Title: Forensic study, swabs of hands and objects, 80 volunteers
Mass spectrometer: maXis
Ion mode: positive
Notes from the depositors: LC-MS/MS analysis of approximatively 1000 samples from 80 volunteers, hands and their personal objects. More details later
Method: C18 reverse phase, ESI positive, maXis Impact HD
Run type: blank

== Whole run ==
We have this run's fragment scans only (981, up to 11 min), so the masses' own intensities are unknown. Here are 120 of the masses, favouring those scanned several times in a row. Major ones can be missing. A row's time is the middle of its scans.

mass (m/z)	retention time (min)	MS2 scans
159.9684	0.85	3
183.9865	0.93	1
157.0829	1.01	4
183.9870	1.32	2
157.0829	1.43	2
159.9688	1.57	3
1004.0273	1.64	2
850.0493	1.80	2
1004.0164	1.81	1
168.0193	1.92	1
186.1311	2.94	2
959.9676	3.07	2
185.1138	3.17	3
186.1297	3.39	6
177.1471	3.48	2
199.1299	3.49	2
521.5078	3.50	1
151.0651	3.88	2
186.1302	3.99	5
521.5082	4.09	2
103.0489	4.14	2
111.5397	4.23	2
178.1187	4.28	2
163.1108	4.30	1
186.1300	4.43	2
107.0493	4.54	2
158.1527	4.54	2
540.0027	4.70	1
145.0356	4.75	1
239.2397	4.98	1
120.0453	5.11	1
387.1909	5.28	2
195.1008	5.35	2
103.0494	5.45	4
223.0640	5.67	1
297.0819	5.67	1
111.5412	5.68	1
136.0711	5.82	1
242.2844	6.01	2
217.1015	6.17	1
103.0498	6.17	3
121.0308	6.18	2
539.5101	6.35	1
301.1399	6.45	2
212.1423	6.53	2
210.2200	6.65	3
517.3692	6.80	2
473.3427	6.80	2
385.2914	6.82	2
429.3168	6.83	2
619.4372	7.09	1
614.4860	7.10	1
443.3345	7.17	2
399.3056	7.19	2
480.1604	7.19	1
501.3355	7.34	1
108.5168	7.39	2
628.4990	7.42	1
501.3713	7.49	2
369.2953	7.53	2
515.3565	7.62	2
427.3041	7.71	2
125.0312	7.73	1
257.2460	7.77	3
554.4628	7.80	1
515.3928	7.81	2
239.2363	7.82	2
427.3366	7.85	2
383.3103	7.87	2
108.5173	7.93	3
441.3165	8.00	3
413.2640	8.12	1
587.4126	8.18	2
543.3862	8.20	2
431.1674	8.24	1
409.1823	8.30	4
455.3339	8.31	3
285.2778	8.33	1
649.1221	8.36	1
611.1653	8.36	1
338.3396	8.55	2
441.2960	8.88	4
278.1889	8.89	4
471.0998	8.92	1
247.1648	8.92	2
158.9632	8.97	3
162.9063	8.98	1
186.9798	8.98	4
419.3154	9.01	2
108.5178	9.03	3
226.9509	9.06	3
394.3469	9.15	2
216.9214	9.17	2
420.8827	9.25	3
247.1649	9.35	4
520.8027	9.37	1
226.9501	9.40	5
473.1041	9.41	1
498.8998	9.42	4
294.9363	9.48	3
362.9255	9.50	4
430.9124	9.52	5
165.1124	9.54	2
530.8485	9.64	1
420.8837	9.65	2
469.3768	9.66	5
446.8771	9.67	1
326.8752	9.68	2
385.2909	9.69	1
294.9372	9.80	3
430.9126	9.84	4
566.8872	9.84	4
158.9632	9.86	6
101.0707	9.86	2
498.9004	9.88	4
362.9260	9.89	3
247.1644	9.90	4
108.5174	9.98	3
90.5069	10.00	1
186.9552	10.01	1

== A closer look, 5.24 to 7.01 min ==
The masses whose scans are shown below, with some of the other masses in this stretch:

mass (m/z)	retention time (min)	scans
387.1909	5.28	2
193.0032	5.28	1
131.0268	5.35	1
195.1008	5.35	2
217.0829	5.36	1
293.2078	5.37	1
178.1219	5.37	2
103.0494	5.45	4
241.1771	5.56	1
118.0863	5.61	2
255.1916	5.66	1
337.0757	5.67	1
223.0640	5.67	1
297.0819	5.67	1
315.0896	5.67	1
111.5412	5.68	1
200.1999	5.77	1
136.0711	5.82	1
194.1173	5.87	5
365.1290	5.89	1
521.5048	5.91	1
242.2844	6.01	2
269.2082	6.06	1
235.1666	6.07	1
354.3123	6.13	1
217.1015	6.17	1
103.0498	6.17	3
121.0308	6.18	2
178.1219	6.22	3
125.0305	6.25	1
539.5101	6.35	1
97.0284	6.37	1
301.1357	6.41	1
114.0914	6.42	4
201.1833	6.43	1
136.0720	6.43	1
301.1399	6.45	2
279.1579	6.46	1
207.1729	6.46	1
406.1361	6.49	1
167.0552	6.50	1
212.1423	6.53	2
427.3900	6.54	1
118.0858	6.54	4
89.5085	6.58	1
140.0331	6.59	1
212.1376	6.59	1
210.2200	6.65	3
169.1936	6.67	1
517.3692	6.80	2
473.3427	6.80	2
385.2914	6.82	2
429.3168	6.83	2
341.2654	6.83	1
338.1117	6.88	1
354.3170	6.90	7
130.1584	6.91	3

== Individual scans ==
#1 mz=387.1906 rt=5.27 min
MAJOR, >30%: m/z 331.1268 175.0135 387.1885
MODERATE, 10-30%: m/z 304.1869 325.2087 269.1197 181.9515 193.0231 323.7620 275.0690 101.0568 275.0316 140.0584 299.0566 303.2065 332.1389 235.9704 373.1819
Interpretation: Best ion formula, uncertain: C21H27N2O5+. Some main peaks are unassigned, so the spectrum may be mixed.

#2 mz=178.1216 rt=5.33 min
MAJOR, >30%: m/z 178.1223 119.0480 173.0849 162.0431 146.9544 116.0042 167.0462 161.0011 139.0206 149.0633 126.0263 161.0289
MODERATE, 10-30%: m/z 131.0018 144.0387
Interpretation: Composition C11H16NO+; not identified further. This scan alone may not settle the call. Some main peaks are unassigned, so the spectrum may be mixed.

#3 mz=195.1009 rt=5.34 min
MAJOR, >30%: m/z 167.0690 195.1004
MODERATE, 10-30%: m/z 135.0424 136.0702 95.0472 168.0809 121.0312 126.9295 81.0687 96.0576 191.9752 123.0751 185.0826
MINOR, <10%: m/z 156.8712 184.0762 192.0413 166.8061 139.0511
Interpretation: Likely formula C11H14O3 ([M+H]+, ion C11H15O3+).

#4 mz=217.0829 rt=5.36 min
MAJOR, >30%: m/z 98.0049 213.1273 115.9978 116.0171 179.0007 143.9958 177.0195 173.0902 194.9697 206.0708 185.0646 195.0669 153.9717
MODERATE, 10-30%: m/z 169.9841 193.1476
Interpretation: Comes out with scan 3, and together they fit one molecule, C11H14O3, as [M+H]+ there and [M+Na]+ here. So this ion is probably C11H14NaO3+.

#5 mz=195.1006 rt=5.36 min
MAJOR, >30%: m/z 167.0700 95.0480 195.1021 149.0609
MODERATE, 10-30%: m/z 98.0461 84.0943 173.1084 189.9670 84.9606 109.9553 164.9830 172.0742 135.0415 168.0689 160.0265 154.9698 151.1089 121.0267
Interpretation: Likely formula C11H14O3 ([M+H]+, ion C11H15O3+).

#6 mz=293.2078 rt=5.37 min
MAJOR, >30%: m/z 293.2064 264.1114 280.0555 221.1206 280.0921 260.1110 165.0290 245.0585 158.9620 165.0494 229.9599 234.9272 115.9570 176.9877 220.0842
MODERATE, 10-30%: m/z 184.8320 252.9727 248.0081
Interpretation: Composition C16H30NaO3+; not identified further. This ion alone may not settle the call. Some main peaks are unassigned, so the spectrum may be mixed.

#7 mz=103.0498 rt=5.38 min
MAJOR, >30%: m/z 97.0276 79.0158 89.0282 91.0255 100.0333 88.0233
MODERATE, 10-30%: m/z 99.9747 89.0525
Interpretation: Likely formula C3H6N2O2 ([M+H]+, ion C3H7N2O2+). Some main peaks are unassigned, so the spectrum may be mixed.

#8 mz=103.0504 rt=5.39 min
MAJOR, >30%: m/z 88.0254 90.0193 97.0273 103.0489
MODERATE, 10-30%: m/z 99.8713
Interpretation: Best ion formula, uncertain: C3H7N2O2+. This scan alone may not settle the call.

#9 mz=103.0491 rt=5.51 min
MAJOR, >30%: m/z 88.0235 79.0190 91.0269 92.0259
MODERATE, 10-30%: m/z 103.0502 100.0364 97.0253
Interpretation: Best ion formula, uncertain: C3H7N2O2+. This scan alone may not settle the call. Some main peaks are unassigned, so the spectrum may be mixed.

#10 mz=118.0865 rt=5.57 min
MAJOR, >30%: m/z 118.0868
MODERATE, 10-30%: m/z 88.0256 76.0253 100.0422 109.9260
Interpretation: Best ion formula, uncertain: C5H12NO2+. This scan alone may not settle the call.

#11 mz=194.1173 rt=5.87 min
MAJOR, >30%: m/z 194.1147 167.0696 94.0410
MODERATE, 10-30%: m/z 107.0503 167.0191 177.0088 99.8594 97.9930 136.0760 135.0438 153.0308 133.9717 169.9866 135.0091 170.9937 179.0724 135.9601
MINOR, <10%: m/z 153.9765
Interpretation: Precursor loses C3H9N to 135.0438. No formula scored well. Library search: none.

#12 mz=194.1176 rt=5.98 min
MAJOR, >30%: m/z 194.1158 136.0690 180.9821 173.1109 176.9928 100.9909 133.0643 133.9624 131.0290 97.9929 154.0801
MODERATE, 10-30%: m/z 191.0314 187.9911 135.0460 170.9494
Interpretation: Best ion formula, uncertain: C11H16NO2+. This scan alone may not settle the call. Some main peaks are unassigned, so the spectrum may be mixed.

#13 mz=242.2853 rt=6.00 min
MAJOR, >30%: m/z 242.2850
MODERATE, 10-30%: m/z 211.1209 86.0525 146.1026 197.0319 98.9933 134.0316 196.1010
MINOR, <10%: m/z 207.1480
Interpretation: Best ion formula, uncertain: C16H36N+. This scan alone may not settle the call.

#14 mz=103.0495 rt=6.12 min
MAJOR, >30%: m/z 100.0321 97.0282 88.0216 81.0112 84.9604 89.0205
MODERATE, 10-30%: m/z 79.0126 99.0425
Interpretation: Best ion formula, uncertain: C3H7N2O2+. Some main peaks are unassigned, so the spectrum may be mixed.

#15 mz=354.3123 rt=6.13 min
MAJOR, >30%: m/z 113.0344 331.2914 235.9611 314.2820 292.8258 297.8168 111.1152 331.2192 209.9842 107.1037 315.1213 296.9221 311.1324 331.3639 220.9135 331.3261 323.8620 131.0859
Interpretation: Best ion formula, uncertain: C23H41NNa+. This ion alone may not settle the call. Some main peaks are unassigned, so the spectrum may be mixed.

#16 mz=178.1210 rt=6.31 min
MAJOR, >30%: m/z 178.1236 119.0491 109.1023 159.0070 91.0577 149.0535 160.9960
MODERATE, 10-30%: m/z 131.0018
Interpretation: Best ion formula, uncertain: C11H16NO+. This scan alone may not settle the call.

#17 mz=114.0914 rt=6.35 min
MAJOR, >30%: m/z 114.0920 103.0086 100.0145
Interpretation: Composition C6H12NO+; not identified further. This scan alone may not settle the call.

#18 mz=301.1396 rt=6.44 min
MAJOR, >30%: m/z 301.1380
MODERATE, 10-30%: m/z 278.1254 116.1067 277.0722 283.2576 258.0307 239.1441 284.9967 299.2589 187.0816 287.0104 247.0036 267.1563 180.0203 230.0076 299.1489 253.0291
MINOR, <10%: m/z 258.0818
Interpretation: Composition C16H22NaO4+; not identified further. This ion alone may not settle the call. Some main peaks are unassigned, so the spectrum may be mixed.

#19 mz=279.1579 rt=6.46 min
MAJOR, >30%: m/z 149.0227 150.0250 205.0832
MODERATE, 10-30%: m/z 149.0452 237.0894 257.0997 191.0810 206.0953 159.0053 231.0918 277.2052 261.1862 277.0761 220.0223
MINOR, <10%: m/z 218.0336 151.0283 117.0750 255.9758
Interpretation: Tentatively Dibutyl phthalate, CCCCOC(=O)c1ccccc1C(=O)OCCCC or a related isomer (C16H22O4, [M+H]+). Some main peaks are unassigned, so the spectrum may be mixed.

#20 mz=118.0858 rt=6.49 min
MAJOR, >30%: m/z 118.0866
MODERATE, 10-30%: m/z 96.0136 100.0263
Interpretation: Best ion formula, uncertain: C5H12NO2+. This scan alone may not settle the call.

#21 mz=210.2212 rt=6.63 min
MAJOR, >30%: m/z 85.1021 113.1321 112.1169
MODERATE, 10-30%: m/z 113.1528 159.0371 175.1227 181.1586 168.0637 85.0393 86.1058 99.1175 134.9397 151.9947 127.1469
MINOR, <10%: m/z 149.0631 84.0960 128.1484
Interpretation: Best ion formula, uncertain: C14H28N+.

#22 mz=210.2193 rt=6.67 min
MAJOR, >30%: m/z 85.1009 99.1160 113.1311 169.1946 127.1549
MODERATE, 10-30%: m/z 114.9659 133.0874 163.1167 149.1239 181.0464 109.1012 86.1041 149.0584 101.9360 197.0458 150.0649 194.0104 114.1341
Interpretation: Composition C14H28N+; not identified further. This scan alone may not settle the call. Some main peaks are unassigned, so the spectrum may be mixed.

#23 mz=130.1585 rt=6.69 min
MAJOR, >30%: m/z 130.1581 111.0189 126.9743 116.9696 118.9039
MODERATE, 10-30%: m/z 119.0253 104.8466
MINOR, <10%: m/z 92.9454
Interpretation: Best ion formula, uncertain: C8H20N+. Some main peaks are unassigned, so the spectrum may be mixed.

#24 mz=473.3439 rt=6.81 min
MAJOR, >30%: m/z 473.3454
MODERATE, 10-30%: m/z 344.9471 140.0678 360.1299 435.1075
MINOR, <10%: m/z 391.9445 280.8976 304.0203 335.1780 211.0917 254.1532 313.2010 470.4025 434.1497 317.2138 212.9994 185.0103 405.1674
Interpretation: Composition C24H50NaO7+; not identified further. This ion alone may not settle the call.

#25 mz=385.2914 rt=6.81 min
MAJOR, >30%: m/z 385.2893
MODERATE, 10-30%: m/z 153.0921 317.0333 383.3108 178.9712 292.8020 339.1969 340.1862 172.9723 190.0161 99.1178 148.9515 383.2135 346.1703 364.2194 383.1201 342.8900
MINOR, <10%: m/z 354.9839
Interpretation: Composition C20H42NaO5+; not identified further. This ion alone may not settle the call. Some main peaks are unassigned, so the spectrum may be mixed.

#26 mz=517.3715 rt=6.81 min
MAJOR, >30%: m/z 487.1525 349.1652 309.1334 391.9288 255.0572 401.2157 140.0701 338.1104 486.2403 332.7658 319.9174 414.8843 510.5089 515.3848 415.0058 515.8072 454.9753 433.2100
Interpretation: Best ion formula, uncertain: C26H54NaO8+. This ion alone may not settle the call. Some main peaks are unassigned, so the spectrum may be mixed.

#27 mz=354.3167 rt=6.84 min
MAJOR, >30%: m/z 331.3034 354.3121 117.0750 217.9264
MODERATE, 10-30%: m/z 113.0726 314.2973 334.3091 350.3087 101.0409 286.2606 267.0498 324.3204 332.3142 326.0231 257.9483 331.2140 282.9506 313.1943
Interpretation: Precursor loses HF to 334.3091. No formula scored well. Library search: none.

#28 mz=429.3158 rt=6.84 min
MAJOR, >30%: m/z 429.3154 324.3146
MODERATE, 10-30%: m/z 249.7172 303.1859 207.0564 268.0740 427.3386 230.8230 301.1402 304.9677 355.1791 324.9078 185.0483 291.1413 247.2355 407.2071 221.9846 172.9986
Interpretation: Best ion formula, uncertain: C22H46NaO6+. This ion alone may not settle the call. Some main peaks are unassigned, so the spectrum may be mixed.

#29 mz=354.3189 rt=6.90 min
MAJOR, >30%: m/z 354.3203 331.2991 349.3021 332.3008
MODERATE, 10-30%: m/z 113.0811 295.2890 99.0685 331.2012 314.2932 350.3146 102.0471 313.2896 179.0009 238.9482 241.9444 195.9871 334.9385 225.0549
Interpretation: No formula scored well. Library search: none.

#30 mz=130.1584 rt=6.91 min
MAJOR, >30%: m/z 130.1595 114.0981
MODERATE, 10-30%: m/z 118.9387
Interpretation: Best ion formula, uncertain: C8H20N+. This scan alone may not settle the call.

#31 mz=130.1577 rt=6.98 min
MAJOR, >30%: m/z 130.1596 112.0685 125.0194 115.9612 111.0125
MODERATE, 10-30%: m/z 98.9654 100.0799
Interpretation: Best ion formula, uncertain: C8H20N+. This scan alone may not settle the call. Some main peaks are unassigned, so the spectrum may be mixed.

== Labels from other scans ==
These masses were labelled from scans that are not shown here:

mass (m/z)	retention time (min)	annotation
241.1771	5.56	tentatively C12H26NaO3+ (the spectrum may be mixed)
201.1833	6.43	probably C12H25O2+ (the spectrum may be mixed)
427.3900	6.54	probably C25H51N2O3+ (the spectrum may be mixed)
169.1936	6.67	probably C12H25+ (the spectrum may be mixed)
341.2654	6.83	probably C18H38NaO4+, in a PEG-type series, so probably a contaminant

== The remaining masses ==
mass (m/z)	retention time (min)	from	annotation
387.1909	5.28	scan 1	tentatively C21H27N2O5+ (the spectrum may be mixed)
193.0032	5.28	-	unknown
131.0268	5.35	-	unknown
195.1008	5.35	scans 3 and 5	probably C11H14O3 [M+H]+
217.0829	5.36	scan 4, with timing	probably [M+Na]+ of the molecule that gives 195.1008 (C11H14O3)
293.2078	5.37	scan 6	probably C16H30NaO3+ (the spectrum may be mixed)
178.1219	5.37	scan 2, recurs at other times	probably C11H16NO+ (the spectrum may be mixed) (perhaps background, or a peak's tail)
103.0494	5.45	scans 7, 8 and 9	probably C3H6N2O2 [M+H]+ (the spectrum may be mixed)
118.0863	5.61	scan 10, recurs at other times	tentatively C5H12NO2+ (perhaps background, or a peak's tail)
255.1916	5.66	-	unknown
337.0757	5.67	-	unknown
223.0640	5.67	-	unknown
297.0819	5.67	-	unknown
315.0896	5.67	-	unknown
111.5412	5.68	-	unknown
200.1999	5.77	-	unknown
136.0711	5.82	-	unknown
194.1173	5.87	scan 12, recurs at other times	tentatively C11H16NO2+ (the spectrum may be mixed) (perhaps background, or a peak's tail)
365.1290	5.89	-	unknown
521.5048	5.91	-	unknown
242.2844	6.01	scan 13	tentatively C16H36N+
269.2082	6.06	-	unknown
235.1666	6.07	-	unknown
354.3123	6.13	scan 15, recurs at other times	tentatively C23H41NNa+ (the spectrum may be mixed) (perhaps background, or a peak's tail)
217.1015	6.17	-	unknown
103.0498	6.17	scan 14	tentatively C3H7N2O2+ (the spectrum may be mixed)
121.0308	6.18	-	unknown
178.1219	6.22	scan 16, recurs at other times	tentatively C11H16NO+ (perhaps background, or a peak's tail)
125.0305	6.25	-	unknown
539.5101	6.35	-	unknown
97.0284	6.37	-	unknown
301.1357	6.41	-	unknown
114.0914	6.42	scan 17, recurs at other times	probably C6H12NO+ (perhaps background, or a peak's tail)
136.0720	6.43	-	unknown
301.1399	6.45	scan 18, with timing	probably [M+Na]+ of the molecule that gives 279.1579 (tentatively Dibutyl phthalate or an isomer), usually a lab contaminant
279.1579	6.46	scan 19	tentatively Dibutyl phthalate or an isomer, C16H22O4 [M+H]+ (the spectrum may be mixed), usually a lab contaminant
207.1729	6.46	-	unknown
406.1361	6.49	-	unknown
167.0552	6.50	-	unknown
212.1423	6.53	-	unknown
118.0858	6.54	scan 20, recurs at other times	tentatively C5H12NO2+ (perhaps background, or a peak's tail)
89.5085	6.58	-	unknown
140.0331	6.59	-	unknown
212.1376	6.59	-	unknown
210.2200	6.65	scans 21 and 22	tentatively C14H28N+
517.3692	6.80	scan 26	tentatively C26H54NaO8+ (the spectrum may be mixed), in a PEG-type series, so probably a contaminant
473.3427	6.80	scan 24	probably C24H50NaO7+, in a PEG-type series, so probably a contaminant
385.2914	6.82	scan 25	probably C20H42NaO5+ (the spectrum may be mixed), in a PEG-type series, so probably a contaminant
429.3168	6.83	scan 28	tentatively C22H46NaO6+ (the spectrum may be mixed), in a PEG-type series, so probably a contaminant
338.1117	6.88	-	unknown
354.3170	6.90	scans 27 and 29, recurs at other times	unknown (perhaps background, or a peak's tail)
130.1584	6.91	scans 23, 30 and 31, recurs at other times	tentatively C8H20N+ (the spectrum may be mixed) (perhaps background, or a peak's tail)

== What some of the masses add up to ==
- At 5.35 min, 2 masses probably come from one molecule, C11H14O3: 195.1008 [M+H]+ and 217.0829 [M+Na]+.
- At 6.46 min, 2 masses probably come from one molecule, tentatively Dibutyl phthalate or an isomer (C16H22O4), usually a lab contaminant: 279.1579 [M+H]+ and 301.1399 [M+Na]+.